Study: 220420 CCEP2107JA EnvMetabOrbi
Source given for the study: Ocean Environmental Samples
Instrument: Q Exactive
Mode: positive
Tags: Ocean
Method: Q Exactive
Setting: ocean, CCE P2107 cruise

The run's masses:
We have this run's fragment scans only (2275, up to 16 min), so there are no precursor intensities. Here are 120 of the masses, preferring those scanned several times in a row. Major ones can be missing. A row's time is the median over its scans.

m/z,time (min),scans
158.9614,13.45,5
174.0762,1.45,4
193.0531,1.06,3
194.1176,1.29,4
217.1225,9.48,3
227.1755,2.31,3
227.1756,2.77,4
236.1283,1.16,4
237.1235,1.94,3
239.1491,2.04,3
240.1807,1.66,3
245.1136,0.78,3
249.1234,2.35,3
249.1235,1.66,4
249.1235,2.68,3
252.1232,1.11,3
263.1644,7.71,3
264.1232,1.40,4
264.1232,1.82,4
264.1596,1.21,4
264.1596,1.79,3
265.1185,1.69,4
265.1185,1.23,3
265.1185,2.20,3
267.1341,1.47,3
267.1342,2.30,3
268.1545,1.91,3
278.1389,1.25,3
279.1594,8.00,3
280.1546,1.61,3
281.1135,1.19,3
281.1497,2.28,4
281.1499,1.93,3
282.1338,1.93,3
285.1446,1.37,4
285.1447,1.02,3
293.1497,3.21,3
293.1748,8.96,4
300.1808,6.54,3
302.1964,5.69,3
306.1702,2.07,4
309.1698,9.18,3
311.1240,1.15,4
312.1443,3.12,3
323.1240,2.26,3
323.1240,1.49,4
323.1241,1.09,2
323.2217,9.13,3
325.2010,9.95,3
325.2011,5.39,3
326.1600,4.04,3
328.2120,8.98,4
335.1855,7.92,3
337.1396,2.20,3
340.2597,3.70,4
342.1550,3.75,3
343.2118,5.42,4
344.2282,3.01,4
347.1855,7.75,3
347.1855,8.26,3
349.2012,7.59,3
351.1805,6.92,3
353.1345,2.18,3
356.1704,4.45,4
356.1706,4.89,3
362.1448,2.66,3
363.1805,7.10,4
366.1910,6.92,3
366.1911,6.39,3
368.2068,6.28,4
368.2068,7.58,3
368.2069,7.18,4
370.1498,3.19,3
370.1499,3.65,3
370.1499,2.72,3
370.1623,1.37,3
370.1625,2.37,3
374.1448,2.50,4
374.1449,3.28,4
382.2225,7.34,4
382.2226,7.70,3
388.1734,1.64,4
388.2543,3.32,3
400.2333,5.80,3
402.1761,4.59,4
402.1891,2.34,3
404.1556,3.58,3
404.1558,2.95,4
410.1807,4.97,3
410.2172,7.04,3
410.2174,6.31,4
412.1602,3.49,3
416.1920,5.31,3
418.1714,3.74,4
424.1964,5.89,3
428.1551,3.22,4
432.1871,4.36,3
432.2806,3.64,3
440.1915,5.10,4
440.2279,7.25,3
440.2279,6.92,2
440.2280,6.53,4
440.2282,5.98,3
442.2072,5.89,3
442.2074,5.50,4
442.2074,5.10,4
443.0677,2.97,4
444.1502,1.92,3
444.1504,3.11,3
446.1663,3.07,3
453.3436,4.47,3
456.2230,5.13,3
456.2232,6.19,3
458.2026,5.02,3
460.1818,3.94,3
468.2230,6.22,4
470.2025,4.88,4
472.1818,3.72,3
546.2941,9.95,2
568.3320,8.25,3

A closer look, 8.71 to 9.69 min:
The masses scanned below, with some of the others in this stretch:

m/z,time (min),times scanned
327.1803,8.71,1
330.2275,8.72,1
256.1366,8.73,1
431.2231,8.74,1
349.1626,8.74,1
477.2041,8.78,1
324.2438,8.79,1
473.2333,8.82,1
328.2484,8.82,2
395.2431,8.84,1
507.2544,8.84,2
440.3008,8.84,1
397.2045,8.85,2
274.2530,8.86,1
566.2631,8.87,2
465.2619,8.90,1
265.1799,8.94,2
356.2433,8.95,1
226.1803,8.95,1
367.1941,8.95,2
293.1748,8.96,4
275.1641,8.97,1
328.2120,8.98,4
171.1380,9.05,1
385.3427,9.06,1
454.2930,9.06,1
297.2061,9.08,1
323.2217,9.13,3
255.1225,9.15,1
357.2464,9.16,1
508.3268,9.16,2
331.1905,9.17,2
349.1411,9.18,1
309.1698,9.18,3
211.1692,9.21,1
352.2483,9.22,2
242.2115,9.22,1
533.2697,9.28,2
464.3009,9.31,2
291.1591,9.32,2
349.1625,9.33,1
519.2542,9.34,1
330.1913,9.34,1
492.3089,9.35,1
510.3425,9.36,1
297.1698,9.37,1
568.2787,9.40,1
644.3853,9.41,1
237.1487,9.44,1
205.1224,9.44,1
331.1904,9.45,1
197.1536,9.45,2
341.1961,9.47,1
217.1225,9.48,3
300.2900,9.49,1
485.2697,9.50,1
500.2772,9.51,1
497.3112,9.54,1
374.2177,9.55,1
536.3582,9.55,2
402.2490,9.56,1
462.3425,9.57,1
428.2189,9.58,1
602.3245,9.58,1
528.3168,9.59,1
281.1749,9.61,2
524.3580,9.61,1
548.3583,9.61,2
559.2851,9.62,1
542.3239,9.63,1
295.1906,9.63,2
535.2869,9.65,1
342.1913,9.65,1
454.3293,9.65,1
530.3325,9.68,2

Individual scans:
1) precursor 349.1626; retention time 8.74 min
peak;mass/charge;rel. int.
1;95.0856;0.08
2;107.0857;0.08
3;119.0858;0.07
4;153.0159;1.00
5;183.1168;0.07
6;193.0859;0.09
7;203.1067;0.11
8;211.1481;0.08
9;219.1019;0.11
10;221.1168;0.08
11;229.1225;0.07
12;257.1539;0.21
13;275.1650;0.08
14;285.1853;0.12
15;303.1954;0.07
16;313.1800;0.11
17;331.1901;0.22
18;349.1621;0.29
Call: Likely formula C17H26O6 ([M+Na]+, ion C17H26NaO6+).
Assigned peaks: 95.0856 C7H11+; 107.0857 C8H11+; 119.0858 C9H11+; 153.0159 C5H6NaO4+ (C12H20O2 lost); 183.1168 C14H15+; 193.0859 C11H13O3+ (C6H13NaO3 lost); 203.1067 C13H15O2+; 211.1481 C16H19+; 219.1019 C13H15O3+; 221.1168 C13H17O3+ (C4H9NaO3 lost); 229.1225 C15H17O2+; 257.1539 C17H21O2+; 275.1650 C17H23O3+; 349.1621 precursor

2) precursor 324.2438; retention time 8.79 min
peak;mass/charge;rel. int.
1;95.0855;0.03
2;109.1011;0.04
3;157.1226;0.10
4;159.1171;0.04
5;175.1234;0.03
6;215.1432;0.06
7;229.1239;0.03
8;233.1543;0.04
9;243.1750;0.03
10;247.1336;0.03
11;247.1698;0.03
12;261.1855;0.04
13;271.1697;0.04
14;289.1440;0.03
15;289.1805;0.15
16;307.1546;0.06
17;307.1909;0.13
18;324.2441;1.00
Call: Low-mass fragments fit 159.1171 C12H15+, 109.1011 C8H13+, 95.0855 C7H11+.

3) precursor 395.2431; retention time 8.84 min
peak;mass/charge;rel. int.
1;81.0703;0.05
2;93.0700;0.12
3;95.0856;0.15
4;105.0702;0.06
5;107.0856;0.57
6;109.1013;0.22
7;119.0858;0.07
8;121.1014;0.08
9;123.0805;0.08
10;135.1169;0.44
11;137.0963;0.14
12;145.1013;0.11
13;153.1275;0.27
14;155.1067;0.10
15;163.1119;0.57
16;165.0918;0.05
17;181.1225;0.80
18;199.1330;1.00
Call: Likely formula C22H34O6 ([M+H]+, ion C22H35O6+).
Assigned peaks: 81.0703 C6H9+; 93.0700 C7H9+; 95.0856 C7H11+; 105.0702 C8H9+; 107.0856 C8H11+; 109.1013 C8H13+; 119.0858 C9H11+; 121.1014 C9H13+; 123.0805 C8H11O+; 135.1169 C10H15+; 137.0963 C9H13O+; 145.1013 C11H13+; 153.1275 C10H17O+; 155.1067 C9H15O2+; 163.1119 C11H15O+; 165.0918 C10H13O2+; 181.1225 C11H17O2+; 199.1330 C11H19O3+ (C11H16O3 lost)

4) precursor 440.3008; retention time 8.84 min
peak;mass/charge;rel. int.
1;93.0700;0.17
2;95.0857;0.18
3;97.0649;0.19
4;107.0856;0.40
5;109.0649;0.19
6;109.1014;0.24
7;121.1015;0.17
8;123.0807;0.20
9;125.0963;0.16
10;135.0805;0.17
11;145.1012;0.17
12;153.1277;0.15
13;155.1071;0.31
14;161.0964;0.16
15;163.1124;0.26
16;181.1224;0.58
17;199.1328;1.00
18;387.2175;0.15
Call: Tentative composition C24H42NO6+.
Assigned peaks: 93.0700 C7H9+; 95.0857 C7H11+; 97.0649 C6H9O+; 107.0856 C8H11+; 109.0649 C7H9O+; 109.1014 C8H13+; 121.1015 C9H13+; 123.0807 C8H11O+; 125.0963 C8H13O+; 135.0805 C9H11O+; 145.1012 C11H13+; 153.1277 C10H17O+; 155.1071 C9H15O2+; 161.0964 C11H13O+; 163.1124 C11H15O+; 181.1224 C11H17O2+; 199.1328 C11H19O3+

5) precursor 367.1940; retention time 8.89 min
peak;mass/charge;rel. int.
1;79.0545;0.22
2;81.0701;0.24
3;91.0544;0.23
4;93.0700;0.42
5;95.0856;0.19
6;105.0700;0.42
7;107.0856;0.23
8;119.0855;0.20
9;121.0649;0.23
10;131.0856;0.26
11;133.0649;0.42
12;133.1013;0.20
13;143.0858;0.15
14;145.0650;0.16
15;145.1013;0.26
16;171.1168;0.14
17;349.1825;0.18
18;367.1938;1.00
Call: Formula candidates: C20H31O4S+, score 0.90. If C20H31O4S+: assigned ions: 171.1168 C13H15+, 145.1013 C11H13+, 145.0650 C10H9O+, 143.0858 C11H11+, 133.1013 C10H13+, 133.0649 C9H9O+, 131.0856 C10H11+, 121.0649 C8H9O+, 119.0855 C9H11+, 107.0856 C8H11+, 105.0700 C8H9+, 95.0856 C7H11+, 93.0700 C7H9+, 91.0544 C7H7+, 81.0701 C6H9+, 79.0545 C6H7+. Losses from the precursor: H2O to 349.1825.

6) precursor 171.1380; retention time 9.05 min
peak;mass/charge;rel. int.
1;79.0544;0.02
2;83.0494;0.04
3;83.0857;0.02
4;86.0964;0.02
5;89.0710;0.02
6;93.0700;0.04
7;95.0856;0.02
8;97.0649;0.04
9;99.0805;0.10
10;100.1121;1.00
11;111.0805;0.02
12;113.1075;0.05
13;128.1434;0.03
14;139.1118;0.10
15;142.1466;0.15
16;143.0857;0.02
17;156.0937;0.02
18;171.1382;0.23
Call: Likely formula C10H18O2 ([M+H]+, ion C10H19O2+). Much of the strong signal is not assigned to this ion.

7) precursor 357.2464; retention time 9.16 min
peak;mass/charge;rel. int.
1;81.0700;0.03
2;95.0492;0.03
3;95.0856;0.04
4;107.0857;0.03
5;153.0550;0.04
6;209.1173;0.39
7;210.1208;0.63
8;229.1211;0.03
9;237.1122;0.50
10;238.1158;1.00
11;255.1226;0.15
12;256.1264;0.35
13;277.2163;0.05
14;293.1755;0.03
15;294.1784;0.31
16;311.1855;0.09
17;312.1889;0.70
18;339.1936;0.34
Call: Tentative composition C19H34NO5+. What was isolated is the M+1 isotope of that ion.

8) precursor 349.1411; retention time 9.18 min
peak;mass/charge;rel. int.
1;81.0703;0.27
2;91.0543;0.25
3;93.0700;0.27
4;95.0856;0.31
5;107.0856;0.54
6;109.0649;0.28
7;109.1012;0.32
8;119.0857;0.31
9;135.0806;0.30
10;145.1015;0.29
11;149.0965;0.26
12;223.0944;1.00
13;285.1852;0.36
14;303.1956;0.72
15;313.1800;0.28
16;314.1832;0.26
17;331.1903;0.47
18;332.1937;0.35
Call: Tentative composition C17H26KO5+. Another ion of the same compound would help confirm this.
Assigned peaks: 81.0703 C6H9+; 91.0543 C7H7+; 93.0700 C7H9+; 95.0856 C7H11+; 107.0856 C8H11+; 109.0649 C7H9O+; 109.1012 C8H13+; 119.0857 C9H11+; 135.0806 C9H11O+; 145.1015 C11H13+; 149.0965 C10H13O+

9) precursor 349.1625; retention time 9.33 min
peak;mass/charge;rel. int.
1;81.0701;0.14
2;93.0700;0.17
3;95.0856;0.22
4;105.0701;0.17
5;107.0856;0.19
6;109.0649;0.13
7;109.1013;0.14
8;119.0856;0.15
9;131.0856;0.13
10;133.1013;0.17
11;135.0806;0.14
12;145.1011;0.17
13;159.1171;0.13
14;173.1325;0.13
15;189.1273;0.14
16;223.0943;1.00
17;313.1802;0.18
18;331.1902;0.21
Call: Tentative composition C17H26NaO6+.
Assigned peaks: 81.0701 C6H9+; 93.0700 C7H9+; 95.0856 C7H11+; 105.0701 C8H9+; 107.0856 C8H11+; 109.0649 C7H9O+; 109.1013 C8H13+; 119.0856 C9H11+; 131.0856 C10H11+; 133.1013 C10H13+; 135.0806 C9H11O+; 145.1011 C11H13+; 159.1171 C12H15+ (C5H11NaO6 lost); 173.1325 C13H17+ (C4H9NaO6 lost); 189.1273 C13H17O+ (C4H9NaO5 lost); 223.0943 C10H16NaO4+ (C7H10O2 lost)

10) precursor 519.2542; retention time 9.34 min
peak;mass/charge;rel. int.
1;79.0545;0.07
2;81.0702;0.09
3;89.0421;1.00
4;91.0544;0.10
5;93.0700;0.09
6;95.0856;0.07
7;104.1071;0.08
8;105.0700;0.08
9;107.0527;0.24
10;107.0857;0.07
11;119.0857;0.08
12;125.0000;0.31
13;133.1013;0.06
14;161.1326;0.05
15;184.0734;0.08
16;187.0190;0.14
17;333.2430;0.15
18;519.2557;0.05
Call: Tentative composition C25H44O7PS+.
Assigned peaks: 79.0545 C6H7+; 81.0702 C6H9+; 89.0421 C4H9S+; 91.0544 C7H7+; 93.0700 C7H9+; 95.0856 C7H11+; 105.0700 C8H9+; 107.0527 C4H11OS+; 107.0857 C8H11+; 119.0857 C9H11+; 125.0000 C2H6O4P+; 133.1013 C10H13+; 161.1326 C12H17+; 187.0190 C4H12O4PS+; 333.2430 C21H33O3+ (C4H11O4PS lost); 519.2557 precursor

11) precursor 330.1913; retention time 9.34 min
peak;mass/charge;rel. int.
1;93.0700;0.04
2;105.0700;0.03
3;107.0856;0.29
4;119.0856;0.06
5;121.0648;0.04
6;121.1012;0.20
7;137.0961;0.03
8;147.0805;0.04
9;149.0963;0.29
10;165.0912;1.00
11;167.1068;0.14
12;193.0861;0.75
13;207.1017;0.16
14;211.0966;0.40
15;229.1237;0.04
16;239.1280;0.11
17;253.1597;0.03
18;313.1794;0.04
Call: Likely formula C16H24O6 ([M+NH4]+, ion C16H28NO6+).
Assigned peaks: 107.0856 C8H11+; 119.0856 C9H11+; 121.1012 C9H13+; 147.0805 C10H11O+; 149.0963 C10H13O+ (C6H15NO5 lost); 165.0912 C10H13O2+ (C6H15NO4 lost); 167.1068 C10H15O2+ (C6H13NO4 lost); 211.0966 C11H15O4+ (C5H13NO2 lost); 239.1280 C13H19O4+ (C3H9NO2 lost)

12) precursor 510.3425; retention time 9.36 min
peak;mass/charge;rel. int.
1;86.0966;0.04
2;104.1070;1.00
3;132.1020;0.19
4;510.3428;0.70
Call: Likely LDGCC 18:4, CCC=CCC=CCC=CCC=CCCCCC(=O)OCC(O)COC(OCC[N+](C)(C)C)C(=O)[O-] or a close isomer (C28H47NO7, [M+H]+). Class: Fatty Acyls.
Assigned peaks: 104.1070 C5H14NO+; 132.1020 C6H14NO2+; 510.3428 precursor

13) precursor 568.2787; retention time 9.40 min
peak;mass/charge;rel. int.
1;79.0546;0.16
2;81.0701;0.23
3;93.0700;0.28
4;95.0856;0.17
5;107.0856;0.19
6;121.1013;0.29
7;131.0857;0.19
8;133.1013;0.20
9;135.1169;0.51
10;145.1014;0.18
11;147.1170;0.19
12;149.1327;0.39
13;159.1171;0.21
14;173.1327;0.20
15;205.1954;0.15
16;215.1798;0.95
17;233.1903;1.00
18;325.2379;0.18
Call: Tentatively the lipid SQMG 16:3 (C25H42O11S, [M+NH4]+).
Assigned peaks: 79.0546 C6H7+; 81.0701 C6H9+; 93.0700 C7H9+; 95.0856 C7H11+; 107.0856 C8H11+; 121.1013 C9H13+; 131.0857 C10H11+; 133.1013 C10H13+; 135.1169 C10H15+; 145.1014 C11H13+; 147.1170 C11H15+; 149.1327 C11H17+; 159.1171 C12H15+; 173.1327 C13H17+; 205.1954 C15H25+; 215.1798 C16H23+; 233.1903 C16H25O+; 325.2379 C19H33O4+

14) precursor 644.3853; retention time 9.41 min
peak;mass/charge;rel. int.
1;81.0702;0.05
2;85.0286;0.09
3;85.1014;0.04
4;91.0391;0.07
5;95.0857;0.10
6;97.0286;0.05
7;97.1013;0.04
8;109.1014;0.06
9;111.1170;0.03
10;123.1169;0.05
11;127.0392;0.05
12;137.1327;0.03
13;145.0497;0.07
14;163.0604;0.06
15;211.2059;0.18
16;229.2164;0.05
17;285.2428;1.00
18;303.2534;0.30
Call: Tentative composition C29H58NO14+.
Assigned peaks: 81.0702 C6H9+; 85.0286 C4H5O2+; 85.1014 C6H13+; 91.0391 C3H7O3+; 95.0857 C7H11+; 97.0286 C5H5O2+; 97.1013 C7H13+; 109.1014 C8H13+; 123.1169 C9H15+; 127.0392 C6H7O3+; 145.0497 C6H9O4+; 163.0604 C6H11O5+; 211.2059 C14H27O+; 229.2164 C14H29O2+; 285.2428 C17H33O3+; 303.2534 C17H35O4+

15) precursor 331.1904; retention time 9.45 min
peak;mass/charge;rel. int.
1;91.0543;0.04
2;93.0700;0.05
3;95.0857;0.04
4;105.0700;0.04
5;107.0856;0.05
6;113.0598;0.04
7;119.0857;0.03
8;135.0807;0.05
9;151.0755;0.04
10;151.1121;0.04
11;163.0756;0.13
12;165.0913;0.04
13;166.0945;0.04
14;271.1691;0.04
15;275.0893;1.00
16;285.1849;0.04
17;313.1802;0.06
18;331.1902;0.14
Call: Ion formula C20H27O4+; adduct and structure open. Much of the strong signal is not assigned to this ion.

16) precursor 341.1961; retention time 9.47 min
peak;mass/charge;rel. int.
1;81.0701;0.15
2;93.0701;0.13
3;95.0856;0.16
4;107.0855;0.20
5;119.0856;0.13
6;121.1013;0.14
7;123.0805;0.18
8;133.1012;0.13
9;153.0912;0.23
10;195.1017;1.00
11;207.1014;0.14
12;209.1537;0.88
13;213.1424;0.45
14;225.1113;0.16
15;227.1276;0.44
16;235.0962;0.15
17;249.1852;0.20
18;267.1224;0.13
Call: Likely formula C18H28O6 ([M+H]+, ion C18H29O6+).
Assigned peaks: 81.0701 C6H9+; 93.0701 C7H9+; 95.0856 C7H11+; 107.0855 C8H11+; 119.0856 C9H11+; 121.1013 C9H13+; 123.0805 C8H11O+; 133.1012 C10H13+; 153.0912 C9H13O2+ (C9H16O4 lost); 195.1017 C11H15O3+ (C7H14O3 lost); 207.1014 C12H15O3+ (C6H14O3 lost); 209.1537 C13H21O2+ (C5H8O4 lost); 227.1276 C12H19O4+ (C6H10O2 lost); 249.1852 C16H25O2+ (C2H4O4 lost); 267.1224 C14H19O5+ (C4H10O lost)

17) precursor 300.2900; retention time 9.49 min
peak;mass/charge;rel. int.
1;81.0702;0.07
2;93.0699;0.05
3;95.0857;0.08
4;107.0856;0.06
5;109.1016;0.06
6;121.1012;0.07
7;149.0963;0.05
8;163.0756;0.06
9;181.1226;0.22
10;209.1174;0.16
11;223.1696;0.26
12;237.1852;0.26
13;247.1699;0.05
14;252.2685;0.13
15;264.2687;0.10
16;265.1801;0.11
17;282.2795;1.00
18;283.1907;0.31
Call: Likely formula C18H37NO2 ([M+H]+, ion C18H38NO2+). Much of the strong signal is not assigned to this ion.

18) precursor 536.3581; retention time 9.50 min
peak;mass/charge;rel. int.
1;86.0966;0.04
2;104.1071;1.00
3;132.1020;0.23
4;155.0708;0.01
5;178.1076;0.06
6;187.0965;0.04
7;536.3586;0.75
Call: Likely LDGCC 20:5, CCC=CCC=CCC=CCC=CCC=CCCCC(=O)OCC(O)COC(OCC[N+](C)(C)C)C(=O)[O-] or a close isomer (C30H49NO7, [M+H]+). This scan alone may not settle the call.
Assigned peaks: 86.0966 C5H12N+; 104.1071 C5H14NO+; 132.1020 C6H14NO2+; 178.1076 C7H16NO4+; 536.3586 precursor

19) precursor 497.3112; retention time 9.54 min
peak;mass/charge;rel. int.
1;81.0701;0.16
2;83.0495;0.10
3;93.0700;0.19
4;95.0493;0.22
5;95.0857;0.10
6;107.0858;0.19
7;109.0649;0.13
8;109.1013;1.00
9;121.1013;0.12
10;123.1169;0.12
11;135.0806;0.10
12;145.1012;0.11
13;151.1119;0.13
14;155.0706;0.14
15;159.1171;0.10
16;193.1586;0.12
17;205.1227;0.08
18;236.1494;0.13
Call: Likely formula C27H44O8 ([M+H]+, ion C27H45O8+).
Assigned peaks: 81.0701 C6H9+; 83.0495 C5H7O+; 93.0700 C7H9+; 95.0493 C6H7O+; 95.0857 C7H11+; 107.0858 C8H11+; 109.0649 C7H9O+; 109.1013 C8H13+; 121.1013 C9H13+; 123.1169 C9H15+; 135.0806 C9H11O+; 145.1012 C11H13+; 151.1119 C10H15O+; 155.0706 C8H11O3+; 159.1171 C12H15+; 193.1586 C13H21O+; 205.1227 C13H17O2+

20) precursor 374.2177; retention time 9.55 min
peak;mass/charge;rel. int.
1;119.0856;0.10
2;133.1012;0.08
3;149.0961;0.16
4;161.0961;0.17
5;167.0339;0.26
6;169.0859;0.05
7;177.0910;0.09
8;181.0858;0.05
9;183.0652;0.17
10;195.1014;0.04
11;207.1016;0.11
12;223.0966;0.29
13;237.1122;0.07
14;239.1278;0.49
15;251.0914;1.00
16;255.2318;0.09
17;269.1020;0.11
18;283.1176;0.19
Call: Likely formula C18H28O7 ([M+NH4]+, ion C18H32NO7+). Much of the strong signal is not assigned to this ion.

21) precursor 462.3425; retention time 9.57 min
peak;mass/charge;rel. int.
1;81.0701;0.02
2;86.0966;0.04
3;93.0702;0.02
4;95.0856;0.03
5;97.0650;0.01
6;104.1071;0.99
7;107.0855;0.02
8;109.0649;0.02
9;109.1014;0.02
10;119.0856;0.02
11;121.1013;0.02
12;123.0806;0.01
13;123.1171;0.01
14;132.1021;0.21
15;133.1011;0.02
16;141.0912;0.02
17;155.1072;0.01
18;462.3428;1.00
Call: [M+H]+ of C24H47NO7; a weak lead is LDGCC 14:0, CCCCCCCCCCCCCC(=O)OCC(O)COC(OCC[N+](C)(C)C)C(=O)[O-] or something close to it.
Possible structures for C24H47NO7 [M+H]+ (probability): LDGCC 14:0, CCCCCCCCCCCCCC(=O)OCC(O)COC(OCC[N+](C)(C)C)C(=O)[O-], p=0.44; other, p=0.56
Assigned peaks: 104.1071 C5H14NO+; 132.1021 C6H14NO2+; 462.3428 precursor

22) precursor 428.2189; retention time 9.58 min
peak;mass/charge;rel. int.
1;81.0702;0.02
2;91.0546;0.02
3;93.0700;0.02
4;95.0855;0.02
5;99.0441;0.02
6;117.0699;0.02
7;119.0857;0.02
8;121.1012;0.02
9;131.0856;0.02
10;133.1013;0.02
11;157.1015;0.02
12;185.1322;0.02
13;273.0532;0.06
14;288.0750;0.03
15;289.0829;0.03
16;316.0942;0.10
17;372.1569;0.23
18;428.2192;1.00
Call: Reads as metal adduct ion.

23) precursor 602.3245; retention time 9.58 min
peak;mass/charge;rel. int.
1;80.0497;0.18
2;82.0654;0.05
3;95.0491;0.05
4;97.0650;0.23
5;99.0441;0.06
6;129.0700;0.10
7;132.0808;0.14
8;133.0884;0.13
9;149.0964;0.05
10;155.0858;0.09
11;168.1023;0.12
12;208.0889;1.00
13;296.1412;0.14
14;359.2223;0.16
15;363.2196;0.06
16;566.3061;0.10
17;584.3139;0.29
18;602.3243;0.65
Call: Formula candidates: C33H49NO7P+, score 0.87. If right, neutral C33H48NO7P, [M+H]+. If C33H49NO7P+: assigned product ions: 584.3139 C33H47NO6P+, 359.2223 C22H31O4+, 296.1412 C15H23NO3P+, 168.1023 C9H14NO2+, 155.0858 C12H11+, 149.0964 C10H13O+, 132.0808 C9H10N+, 129.0700 C10H9+, 99.0441 C5H7O2+, 97.0650 C6H9O+, 95.0491 C6H7O+, 82.0654 C5H8N+, 80.0497 C5H6N+. Losses from the precursor: H2O to 584.3139.

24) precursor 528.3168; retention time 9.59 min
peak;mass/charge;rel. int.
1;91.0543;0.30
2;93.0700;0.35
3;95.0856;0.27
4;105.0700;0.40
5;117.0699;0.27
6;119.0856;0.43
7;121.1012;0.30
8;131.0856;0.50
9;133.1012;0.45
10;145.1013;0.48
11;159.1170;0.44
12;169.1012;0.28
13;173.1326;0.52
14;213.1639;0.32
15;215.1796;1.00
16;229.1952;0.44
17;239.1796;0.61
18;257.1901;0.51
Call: Tentative composition C27H46NO9+.
Assigned peaks: 91.0543 C7H7+; 93.0700 C7H9+; 95.0856 C7H11+; 105.0700 C8H9+; 117.0699 C9H9+; 119.0856 C9H11+; 121.1012 C9H13+; 131.0856 C10H11+; 133.1012 C10H13+; 145.1013 C11H13+; 159.1170 C12H15+; 169.1012 C13H13+; 173.1326 C13H17+; 213.1639 C16H21+; 215.1796 C16H23+; 229.1952 C17H25+; 239.1796 C18H23+; 257.1901 C18H25O+

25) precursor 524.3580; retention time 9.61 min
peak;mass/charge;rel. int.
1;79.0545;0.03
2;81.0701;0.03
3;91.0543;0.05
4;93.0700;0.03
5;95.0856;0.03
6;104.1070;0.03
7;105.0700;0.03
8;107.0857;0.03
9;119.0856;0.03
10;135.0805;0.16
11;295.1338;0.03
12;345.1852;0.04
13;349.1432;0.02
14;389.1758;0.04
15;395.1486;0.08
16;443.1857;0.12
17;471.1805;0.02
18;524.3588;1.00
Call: Tentative composition C29H50NO7+. This scan alone may not settle the call.
Assigned peaks: 79.0545 C6H7+; 81.0701 C6H9+; 91.0543 C7H7+; 93.0700 C7H9+; 95.0856 C7H11+; 104.1070 C5H14NO+; 105.0700 C8H9+; 107.0857 C8H11+; 119.0856 C9H11+; 135.0805 C9H11O+; 524.3588 precursor

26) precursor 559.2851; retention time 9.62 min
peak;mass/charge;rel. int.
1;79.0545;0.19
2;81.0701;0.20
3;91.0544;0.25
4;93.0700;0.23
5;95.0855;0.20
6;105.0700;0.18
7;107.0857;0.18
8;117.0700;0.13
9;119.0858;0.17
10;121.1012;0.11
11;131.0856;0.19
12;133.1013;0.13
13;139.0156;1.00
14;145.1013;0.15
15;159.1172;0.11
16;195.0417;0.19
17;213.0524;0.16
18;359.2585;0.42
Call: Tentative composition C28H48O7PS+.
Assigned peaks: 79.0545 C6H7+; 81.0701 C6H9+; 91.0544 C7H7+; 93.0700 C7H9+; 95.0855 C7H11+; 105.0700 C8H9+; 107.0857 C8H11+; 117.0700 C9H9+; 119.0858 C9H11+; 121.1012 C9H13+; 131.0856 C10H11+; 133.1013 C10H13+; 139.0156 C3H8O4P+; 145.1013 C11H13+; 159.1172 C12H15+; 195.0417 C6H12O5P+; 213.0524 C6H14O6P+; 359.2585 C23H35O3+

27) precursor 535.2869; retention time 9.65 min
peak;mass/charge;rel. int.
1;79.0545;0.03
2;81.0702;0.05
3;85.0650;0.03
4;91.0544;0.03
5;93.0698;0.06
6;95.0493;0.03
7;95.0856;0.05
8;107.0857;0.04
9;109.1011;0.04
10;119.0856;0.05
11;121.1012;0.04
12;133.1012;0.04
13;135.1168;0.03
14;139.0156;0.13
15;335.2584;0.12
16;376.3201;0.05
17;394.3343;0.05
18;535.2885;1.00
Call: Likely formula C27H44O9 ([M+Na]+, ion C27H44NaO9+). Another ion of the same compound would help confirm this.
Assigned peaks: 79.0545 C6H7+; 81.0702 C6H9+; 85.0650 C5H9O+; 91.0544 C7H7+; 93.0698 C7H9+; 95.0493 C6H7O+; 95.0856 C7H11+; 107.0857 C8H11+; 109.1011 C8H13+; 119.0856 C9H11+; 121.1012 C9H13+; 133.1012 C10H13+; 135.1168 C10H15+; 335.2584 C21H35O3+; 535.2885 precursor

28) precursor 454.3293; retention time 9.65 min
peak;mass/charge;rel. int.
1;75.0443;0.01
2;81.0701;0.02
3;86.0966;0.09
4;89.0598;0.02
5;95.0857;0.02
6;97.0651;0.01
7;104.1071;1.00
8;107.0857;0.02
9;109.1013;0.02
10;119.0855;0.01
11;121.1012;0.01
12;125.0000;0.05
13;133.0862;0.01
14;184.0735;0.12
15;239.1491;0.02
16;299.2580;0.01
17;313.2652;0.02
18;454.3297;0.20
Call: Likely the lipid LPC O-14:0 (C22H48NO6P, [M+H]+).
Assigned peaks: 86.0966 C5H12N+; 104.1071 C5H14NO+; 125.0000 C2H6O4P+; 184.0735 C5H15NO4P+; 454.3297 precursor

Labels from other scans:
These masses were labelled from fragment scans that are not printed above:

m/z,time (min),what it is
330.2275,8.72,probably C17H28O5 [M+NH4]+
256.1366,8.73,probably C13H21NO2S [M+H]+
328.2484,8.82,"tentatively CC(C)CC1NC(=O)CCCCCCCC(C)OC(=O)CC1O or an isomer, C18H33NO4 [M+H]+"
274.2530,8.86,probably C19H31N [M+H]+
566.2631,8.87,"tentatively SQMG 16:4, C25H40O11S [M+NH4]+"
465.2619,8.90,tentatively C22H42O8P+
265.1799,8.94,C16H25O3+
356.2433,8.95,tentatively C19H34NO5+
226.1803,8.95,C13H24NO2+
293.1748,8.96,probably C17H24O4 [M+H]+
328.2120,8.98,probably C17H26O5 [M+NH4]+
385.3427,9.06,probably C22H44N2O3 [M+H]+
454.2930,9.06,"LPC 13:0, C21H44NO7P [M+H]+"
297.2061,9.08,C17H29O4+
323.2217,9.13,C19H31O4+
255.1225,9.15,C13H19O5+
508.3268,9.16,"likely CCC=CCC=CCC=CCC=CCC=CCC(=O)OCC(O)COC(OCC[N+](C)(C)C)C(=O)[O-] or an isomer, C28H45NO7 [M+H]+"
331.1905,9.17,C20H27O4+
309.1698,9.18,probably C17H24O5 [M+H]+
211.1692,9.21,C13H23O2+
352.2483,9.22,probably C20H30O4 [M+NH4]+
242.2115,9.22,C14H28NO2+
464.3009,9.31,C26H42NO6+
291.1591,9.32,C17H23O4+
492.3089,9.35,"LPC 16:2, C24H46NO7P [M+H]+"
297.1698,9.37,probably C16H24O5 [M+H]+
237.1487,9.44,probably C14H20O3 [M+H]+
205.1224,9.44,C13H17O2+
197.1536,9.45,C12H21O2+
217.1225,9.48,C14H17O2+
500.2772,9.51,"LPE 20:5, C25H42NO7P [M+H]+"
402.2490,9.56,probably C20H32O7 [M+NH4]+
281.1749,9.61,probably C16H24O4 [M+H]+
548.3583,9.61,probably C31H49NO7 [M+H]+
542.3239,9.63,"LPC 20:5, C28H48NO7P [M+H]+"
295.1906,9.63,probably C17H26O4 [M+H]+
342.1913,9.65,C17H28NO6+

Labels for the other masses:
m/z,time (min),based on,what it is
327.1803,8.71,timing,probably [M+H]+ of the molecule that gives 349.1626 (C17H26O6)
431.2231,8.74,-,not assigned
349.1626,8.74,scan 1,probably C17H26O6 [M+Na]+
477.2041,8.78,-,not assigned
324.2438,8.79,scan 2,not assigned
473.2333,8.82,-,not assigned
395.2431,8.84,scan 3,probably C22H34O6 [M+H]+
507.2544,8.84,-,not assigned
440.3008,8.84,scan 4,tentatively C24H42NO6+
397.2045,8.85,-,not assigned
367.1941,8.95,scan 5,not assigned
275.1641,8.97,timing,probably [M+H-H2O]+ of the molecule that gives 293.1748 (C17H24O4)
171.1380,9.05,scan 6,probably C10H18O2 [M+H]+ (the spectrum may be mixed)
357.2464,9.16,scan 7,perhaps an isotope peak of C19H34NO5+
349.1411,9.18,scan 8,tentatively C17H26KO5+
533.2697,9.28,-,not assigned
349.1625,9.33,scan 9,tentatively C17H26NaO6+
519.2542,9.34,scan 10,tentatively C25H44O7PS+
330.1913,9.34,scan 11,probably C16H24O6 [M+NH4]+
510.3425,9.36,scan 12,"likely LDGCC 18:4 or an isomer, C28H47NO7 [M+H]+"
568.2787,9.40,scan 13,"tentatively SQMG 16:3, C25H42O11S [M+NH4]+"
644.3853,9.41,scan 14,tentatively C29H58NO14+
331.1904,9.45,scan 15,probably C20H27O4+ (the spectrum may be mixed)
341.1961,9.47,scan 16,probably C18H28O6 [M+H]+
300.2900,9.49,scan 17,probably C18H37NO2 [M+H]+ (the spectrum may be mixed)
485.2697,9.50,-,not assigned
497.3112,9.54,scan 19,probably C27H44O8 [M+H]+
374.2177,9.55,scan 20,probably C18H28O7 [M+NH4]+ (the spectrum may be mixed)
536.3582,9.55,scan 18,"likely LDGCC 20:5 or an isomer, C30H49NO7 [M+H]+"
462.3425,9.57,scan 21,"tentatively LDGCC 14:0 or an isomer, C24H47NO7 [M+H]+"
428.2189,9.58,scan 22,probably a metal adduct ion
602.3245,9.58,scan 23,not assigned
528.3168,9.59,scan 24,tentatively C27H46NO9+
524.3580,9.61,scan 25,tentatively C29H50NO7+
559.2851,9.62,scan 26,tentatively C28H48O7PS+
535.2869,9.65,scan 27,probably C27H44O9 [M+Na]+
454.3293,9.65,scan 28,"likely LPC O-14:0, C22H48NO6P [M+H]+"
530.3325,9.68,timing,probably [M+NH4]+ of the molecule that gives 535.2869 (C27H44O9)

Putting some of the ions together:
- At 8.74 min, 2 masses probably come from one molecule, C17H26O6: 349.1626 [M+Na]+ and 327.1803 [M+H]+.
- At 8.96 min, 2 masses probably come from one molecule, C17H24O4: 293.1748 [M+H]+ and 275.1641 [M+H-H2O]+.
- At 9.65 min, 2 masses probably come from one molecule, C27H44O9: 535.2869 [M+Na]+ and 530.3325 [M+NH4]+.